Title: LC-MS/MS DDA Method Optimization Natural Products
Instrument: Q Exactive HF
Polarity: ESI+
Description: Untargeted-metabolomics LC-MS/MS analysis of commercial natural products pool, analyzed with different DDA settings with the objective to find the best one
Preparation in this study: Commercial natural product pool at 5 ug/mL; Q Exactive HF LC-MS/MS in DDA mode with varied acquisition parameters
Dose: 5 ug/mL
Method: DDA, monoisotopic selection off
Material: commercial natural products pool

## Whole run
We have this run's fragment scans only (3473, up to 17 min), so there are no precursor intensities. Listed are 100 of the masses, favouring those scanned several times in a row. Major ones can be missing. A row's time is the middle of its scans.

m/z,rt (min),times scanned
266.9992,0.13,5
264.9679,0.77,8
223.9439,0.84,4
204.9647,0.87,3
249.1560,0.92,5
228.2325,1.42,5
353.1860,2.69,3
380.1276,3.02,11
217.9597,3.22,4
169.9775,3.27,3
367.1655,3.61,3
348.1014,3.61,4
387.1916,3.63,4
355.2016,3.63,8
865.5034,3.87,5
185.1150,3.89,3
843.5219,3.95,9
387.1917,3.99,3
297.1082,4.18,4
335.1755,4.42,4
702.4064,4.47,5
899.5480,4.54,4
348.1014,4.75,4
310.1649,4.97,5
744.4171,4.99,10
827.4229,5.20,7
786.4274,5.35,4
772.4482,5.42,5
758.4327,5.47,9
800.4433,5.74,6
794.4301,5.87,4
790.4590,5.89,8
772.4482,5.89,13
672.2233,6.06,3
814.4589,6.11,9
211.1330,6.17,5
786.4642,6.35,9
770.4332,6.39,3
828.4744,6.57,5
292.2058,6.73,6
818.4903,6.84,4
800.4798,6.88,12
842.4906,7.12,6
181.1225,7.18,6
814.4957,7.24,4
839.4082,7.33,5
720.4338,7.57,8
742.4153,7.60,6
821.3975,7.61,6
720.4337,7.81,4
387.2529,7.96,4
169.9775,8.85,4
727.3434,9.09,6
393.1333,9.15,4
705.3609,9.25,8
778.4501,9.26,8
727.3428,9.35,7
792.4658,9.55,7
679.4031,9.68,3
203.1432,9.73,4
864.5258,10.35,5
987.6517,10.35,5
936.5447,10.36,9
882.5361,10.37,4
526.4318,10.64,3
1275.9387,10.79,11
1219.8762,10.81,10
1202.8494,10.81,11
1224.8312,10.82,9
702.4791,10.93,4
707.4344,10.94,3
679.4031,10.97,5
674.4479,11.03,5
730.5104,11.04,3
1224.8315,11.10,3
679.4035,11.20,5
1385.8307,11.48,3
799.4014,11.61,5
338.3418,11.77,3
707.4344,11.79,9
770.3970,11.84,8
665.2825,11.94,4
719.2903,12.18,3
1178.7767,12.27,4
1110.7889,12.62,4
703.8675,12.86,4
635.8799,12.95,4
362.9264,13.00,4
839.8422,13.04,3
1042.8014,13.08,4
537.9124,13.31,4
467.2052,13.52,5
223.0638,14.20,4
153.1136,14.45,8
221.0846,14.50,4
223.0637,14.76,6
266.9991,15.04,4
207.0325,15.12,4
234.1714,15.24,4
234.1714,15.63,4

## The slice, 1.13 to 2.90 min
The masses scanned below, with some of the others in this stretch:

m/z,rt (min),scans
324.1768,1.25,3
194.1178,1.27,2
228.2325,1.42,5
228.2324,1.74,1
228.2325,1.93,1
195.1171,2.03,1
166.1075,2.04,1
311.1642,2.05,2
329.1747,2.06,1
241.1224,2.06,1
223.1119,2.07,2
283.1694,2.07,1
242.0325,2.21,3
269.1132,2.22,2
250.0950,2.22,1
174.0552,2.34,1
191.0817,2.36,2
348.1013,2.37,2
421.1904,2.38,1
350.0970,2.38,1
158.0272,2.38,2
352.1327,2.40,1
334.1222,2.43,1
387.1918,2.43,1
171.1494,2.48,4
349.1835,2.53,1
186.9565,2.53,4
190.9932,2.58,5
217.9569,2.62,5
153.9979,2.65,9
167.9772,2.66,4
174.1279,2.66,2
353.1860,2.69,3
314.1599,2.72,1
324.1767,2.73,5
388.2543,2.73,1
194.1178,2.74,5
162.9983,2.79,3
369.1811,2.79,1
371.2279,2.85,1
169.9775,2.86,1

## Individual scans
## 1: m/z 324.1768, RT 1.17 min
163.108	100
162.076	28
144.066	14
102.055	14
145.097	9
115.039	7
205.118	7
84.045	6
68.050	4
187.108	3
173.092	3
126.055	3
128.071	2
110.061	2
C12H26N3O7+; most likely C12H25N3O7 as [M+H]+. No structure assigned. Confidence 0.99. Likely class: Organooxygen compounds.
Candidates for C12H25N3O7 [M+H]+, with the chance of each:
4-O-(6-Amino-6-deoxy-glucopyranosyl)-2-deoxy-streptamine, NCC1OC(OC2C(N)CC(N)C(O)C2O)C(O)C(O)C1O, p=0.27
Paromamine, NC1CC(N)C(OC2OC(CO)C(O)C(O)C2N)C(O)C1O, p=0.21
Tobramycin, fragment AB or degraded, NC1CC(N)C(OC2OC(CO)C(O)C(N)C2O)C(O)C1O, p=0.10
other, p=0.42
Annotated peaks:
68.050 C4H6N+
84.045 C4H6NO+
102.055 C4H8NO2+
115.039 C5H7O3+
144.066 C6H10NO3+
145.097 C6H13N2O2+
162.076 C6H12NO4+
163.108 C6H15N2O3+
205.118 C8H17N2O4+

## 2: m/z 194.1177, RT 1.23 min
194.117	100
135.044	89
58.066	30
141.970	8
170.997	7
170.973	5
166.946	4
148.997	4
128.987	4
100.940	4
C11H16NO2+; most likely C11H15NO2 as [M+H]+. No structure assigned. A better scan would help confirm this. Confidence 0.88.
Annotated peaks:
58.066 C3H8N+
135.044 C8H7O2+ loss of C3H9N
194.117 C11H16NO2+ precursor

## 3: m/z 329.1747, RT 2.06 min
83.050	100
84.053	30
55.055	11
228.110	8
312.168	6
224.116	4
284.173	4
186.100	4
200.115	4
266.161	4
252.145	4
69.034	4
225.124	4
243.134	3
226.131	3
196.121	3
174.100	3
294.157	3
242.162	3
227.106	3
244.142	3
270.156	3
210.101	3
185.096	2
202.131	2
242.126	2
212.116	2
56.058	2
C20H25O4+; most likely C20H24O4 as [M+H]+. No structure assigned. Confidence 0.77.
Annotated peaks:
55.055 C4H7+
69.034 C4H5O+
83.050 C5H7O+

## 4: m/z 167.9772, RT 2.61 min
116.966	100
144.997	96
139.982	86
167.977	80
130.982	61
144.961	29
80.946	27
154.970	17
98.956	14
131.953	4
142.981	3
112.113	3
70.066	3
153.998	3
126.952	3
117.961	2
Reads as inorganic or metal-containing ion. Confidence 0.80.

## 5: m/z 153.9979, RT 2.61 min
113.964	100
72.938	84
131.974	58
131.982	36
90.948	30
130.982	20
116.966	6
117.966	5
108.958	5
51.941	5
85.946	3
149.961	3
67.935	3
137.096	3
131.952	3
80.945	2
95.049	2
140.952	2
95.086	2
Reads as inorganic or metal-containing ion. Confidence 0.80.

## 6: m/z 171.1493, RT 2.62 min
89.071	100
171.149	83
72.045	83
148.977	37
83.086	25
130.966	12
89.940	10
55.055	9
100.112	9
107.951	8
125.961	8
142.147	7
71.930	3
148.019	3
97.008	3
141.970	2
C9H19N2O+; most likely C9H18N2O as [M+H]+. No structure assigned. Confidence 0.88.
Candidates for C9H18N2O [M+H]+, with the chance of each:
3-Cyclohexyl-1,1-dimethylurea, CN(C)C(=O)NC1CCCCC1, p=0.49
other, p=0.51
Annotated peaks:
55.055 C4H7+
72.045 C3H6NO+ loss of C6H13N
83.086 C6H11+ loss of C3H8N2O
89.071 C3H9N2O+ loss of C6H10
100.112 C6H14N+ loss of C3H5NO
171.149 C9H19N2O+ precursor

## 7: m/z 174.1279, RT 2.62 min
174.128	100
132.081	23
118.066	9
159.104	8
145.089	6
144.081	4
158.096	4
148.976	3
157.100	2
[M+H]+ of C12H15N; probably 2,2,4-Trimethyl-1,2-dihydroquinoline, CC1=CC(C)(C)Nc2ccccc21 or a near isomer. Confidence 0.72. Likely class: Quinolines and derivatives.
Candidates for C12H15N [M+H]+, with the chance of each:
2,2,4-Trimethyl-1,2-dihydroquinoline, CC1=CC(C)(C)Nc2ccccc21, p=0.43
other, p=0.57
Annotated peaks:
118.066 C8H8N+ loss of C4H8
132.081 C9H10N+ loss of C3H6
144.081 C10H10N+ loss of C2H6
145.089 C10H11N+•
158.096 C11H12N+ loss of CH4
159.104 C11H13N+•
174.128 C12H16N+ precursor

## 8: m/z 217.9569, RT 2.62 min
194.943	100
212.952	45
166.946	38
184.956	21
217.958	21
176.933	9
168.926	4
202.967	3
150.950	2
Reads as inorganic or metal-containing ion. Confidence 0.80.

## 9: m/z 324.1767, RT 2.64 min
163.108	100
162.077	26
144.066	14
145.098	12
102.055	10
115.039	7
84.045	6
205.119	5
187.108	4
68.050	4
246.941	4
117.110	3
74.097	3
C12H26N3O7+; most likely C12H25N3O7 as [M+H]+. No structure assigned. Confidence 0.99. Likely class: Organooxygen compounds.
Candidates for C12H25N3O7 [M+H]+, with the chance of each:
4-O-(6-Amino-6-deoxy-glucopyranosyl)-2-deoxy-streptamine, NCC1OC(OC2C(N)CC(N)C(O)C2O)C(O)C(O)C1O, p=0.27
Paromamine, NC1CC(N)C(OC2OC(CO)C(O)C(O)C2N)C(O)C1O, p=0.21
Tobramycin, fragment AB or degraded, NC1CC(N)C(OC2OC(CO)C(O)C(N)C2O)C(O)C1O, p=0.10
other, p=0.42
Annotated peaks:
84.045 C4H6NO+
102.055 C4H8NO2+
115.039 C5H7O3+
144.066 C6H10NO3+
145.098 C6H13N2O2+
162.077 C6H12NO4+
163.108 C6H15N2O3+
187.108 C8H15N2O3+
205.119 C8H17N2O4+

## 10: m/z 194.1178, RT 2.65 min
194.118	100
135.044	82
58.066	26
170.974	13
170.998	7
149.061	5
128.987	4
Tentatively (4-carboxyphenyl)methyl-trimethylazanium, C[N+](C)(C)Cc1ccc(C(=O)O)cc1 (C11H16NO2, [M]+). Confidence 0.56.
Candidates for C11H16NO2 [M]+, with the chance of each:
(4-carboxyphenyl)methyl-trimethylazanium, C[N+](C)(C)Cc1ccc(C(=O)O)cc1, p=0.56
(3-carboxyphenyl)methyl-trimethylazanium, C[N+](C)(C)Cc1cccc(C(=O)O)c1, p=0.06
other, p=0.38
Annotated peaks:
58.066 C3H8N+
135.044 C8H7O2+ loss of C3H9N
149.061 C9H9O2+ loss of C2H7N
194.118 C11H16NO2+ precursor

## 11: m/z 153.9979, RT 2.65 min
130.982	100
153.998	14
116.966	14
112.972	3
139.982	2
Reads as inorganic or metal-containing ion. Confidence 0.80.

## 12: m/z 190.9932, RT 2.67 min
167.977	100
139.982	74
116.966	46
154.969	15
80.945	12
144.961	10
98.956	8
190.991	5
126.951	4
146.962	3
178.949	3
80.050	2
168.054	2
Reads as inorganic or metal-containing ion. Confidence 0.80.

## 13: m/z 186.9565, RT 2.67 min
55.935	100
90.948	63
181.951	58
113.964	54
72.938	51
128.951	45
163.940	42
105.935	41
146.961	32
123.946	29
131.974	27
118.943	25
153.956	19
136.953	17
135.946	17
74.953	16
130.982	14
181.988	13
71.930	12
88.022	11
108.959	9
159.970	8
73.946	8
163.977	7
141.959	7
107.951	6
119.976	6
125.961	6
Reads as inorganic or metal-containing ion. Confidence 0.80.

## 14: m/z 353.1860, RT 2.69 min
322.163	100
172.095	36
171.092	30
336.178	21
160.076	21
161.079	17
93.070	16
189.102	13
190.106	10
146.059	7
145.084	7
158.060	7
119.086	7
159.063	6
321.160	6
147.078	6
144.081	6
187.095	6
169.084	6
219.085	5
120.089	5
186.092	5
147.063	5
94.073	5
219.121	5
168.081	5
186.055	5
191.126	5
C21H25N2O3+; most likely C21H24N2O3 as [M+H]+. No structure assigned. Much of the strong signal is not assigned to this ion.

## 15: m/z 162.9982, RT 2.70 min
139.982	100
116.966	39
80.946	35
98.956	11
Reads as inorganic or metal-containing ion. Confidence 0.80.

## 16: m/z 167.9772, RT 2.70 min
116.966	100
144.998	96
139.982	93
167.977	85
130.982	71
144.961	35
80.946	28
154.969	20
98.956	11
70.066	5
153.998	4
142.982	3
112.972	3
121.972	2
Reads as inorganic or metal-containing ion. Confidence 0.80.

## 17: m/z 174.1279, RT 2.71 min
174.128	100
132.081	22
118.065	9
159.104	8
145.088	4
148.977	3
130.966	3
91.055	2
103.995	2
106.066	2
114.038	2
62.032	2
[M+H]+ of C12H15N, probably 2,2,4-Trimethyl-1,2-dihydroquinoline, CC1=CC(C)(C)Nc2ccccc21. Confidence 0.72.
Candidates for C12H15N [M+H]+, with the chance of each:
2,2,4-Trimethyl-1,2-dihydroquinoline, CC1=CC(C)(C)Nc2ccccc21, p=0.72
other, p=0.28
Annotated peaks:
91.055 C7H7+ loss of C5H9N
106.066 C7H8N+ loss of C5H8
118.065 C8H8N+ loss of C4H8
132.081 C9H10N+ loss of C3H6
145.088 C10H11N+•
159.104 C11H13N+•
174.128 C12H16N+ precursor

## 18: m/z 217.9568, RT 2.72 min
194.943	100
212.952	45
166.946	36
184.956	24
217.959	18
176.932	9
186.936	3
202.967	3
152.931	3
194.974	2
Reads as inorganic or metal-containing ion. Confidence 0.80.

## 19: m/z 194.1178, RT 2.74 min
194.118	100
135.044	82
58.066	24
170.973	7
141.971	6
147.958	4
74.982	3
Tentatively (4-carboxyphenyl)methyl-trimethylazanium, C[N+](C)(C)Cc1ccc(C(=O)O)cc1 (C11H16NO2, [M]+). Confidence 0.56.
Candidates for C11H16NO2 [M]+, with the chance of each:
(4-carboxyphenyl)methyl-trimethylazanium, C[N+](C)(C)Cc1ccc(C(=O)O)cc1, p=0.56
(3-carboxyphenyl)methyl-trimethylazanium, C[N+](C)(C)Cc1cccc(C(=O)O)c1, p=0.06
other, p=0.38
Annotated peaks:
58.066 C3H8N+
135.044 C8H7O2+ loss of C3H9N
194.118 C11H16NO2+ precursor

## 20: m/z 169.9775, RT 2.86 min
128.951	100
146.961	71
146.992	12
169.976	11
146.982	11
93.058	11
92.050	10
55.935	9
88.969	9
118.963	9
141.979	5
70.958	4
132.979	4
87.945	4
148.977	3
Reads as inorganic or metal-containing ion. Confidence 0.80.

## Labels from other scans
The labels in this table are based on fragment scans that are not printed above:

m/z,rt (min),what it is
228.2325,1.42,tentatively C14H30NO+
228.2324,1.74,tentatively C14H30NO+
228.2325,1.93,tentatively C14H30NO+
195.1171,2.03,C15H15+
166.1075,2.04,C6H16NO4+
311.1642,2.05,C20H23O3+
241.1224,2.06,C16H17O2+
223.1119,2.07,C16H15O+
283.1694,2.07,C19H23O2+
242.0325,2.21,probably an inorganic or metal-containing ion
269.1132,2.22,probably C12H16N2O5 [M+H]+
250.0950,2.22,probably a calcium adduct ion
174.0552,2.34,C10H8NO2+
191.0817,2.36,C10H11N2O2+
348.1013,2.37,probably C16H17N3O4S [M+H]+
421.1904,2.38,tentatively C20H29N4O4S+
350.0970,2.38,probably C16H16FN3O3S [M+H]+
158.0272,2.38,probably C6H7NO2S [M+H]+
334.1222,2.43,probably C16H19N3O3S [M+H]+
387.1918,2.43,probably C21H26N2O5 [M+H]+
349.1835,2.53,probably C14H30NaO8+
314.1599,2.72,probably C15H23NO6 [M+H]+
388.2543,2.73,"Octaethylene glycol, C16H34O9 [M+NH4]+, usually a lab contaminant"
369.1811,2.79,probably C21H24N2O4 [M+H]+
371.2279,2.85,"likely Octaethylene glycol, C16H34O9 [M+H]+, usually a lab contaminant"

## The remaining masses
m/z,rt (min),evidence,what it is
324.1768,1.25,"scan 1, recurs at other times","probably C12H25N3O7 [M+H]+ (perhaps background, or a peak's tail)"
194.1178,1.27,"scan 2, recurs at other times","probably C11H15NO2 [M+H]+ (perhaps background, or a peak's tail)"
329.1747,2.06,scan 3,probably C20H24O4 [M+H]+
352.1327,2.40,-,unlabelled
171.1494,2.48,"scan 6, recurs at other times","probably C9H18N2O [M+H]+ (perhaps background, or a peak's tail)"
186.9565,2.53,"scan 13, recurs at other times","probably an inorganic or metal-containing ion (perhaps background, or a peak's tail)"
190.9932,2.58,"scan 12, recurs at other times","probably an inorganic or metal-containing ion (perhaps background, or a peak's tail)"
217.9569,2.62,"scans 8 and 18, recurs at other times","probably an inorganic or metal-containing ion (perhaps background, or a peak's tail)"
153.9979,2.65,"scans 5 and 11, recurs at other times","probably an inorganic or metal-containing ion (perhaps background, or a peak's tail)"
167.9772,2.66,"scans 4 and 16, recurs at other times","probably an inorganic or metal-containing ion (perhaps background, or a peak's tail)"
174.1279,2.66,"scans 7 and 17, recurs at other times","likely 2,2,4-Trimethyl-1,2-dihydroquinoline or an isomer, C12H15N [M+H]+, usually a lab contaminant (perhaps background, or a peak's tail)"
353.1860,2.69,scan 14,probably C21H24N2O3 [M+H]+ (the spectrum may be mixed)
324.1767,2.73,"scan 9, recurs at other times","probably C12H25N3O7 [M+H]+ (perhaps background, or a peak's tail)"
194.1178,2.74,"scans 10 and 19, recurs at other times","tentatively (4-carboxyphenyl)methyl-trimethylazanium, C11H16NO2 [M]+, usually a lab contaminant (perhaps background, or a peak's tail)"
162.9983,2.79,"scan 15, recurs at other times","probably an inorganic or metal-containing ion (perhaps background, or a peak's tail)"
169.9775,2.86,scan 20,probably an inorganic or metal-containing ion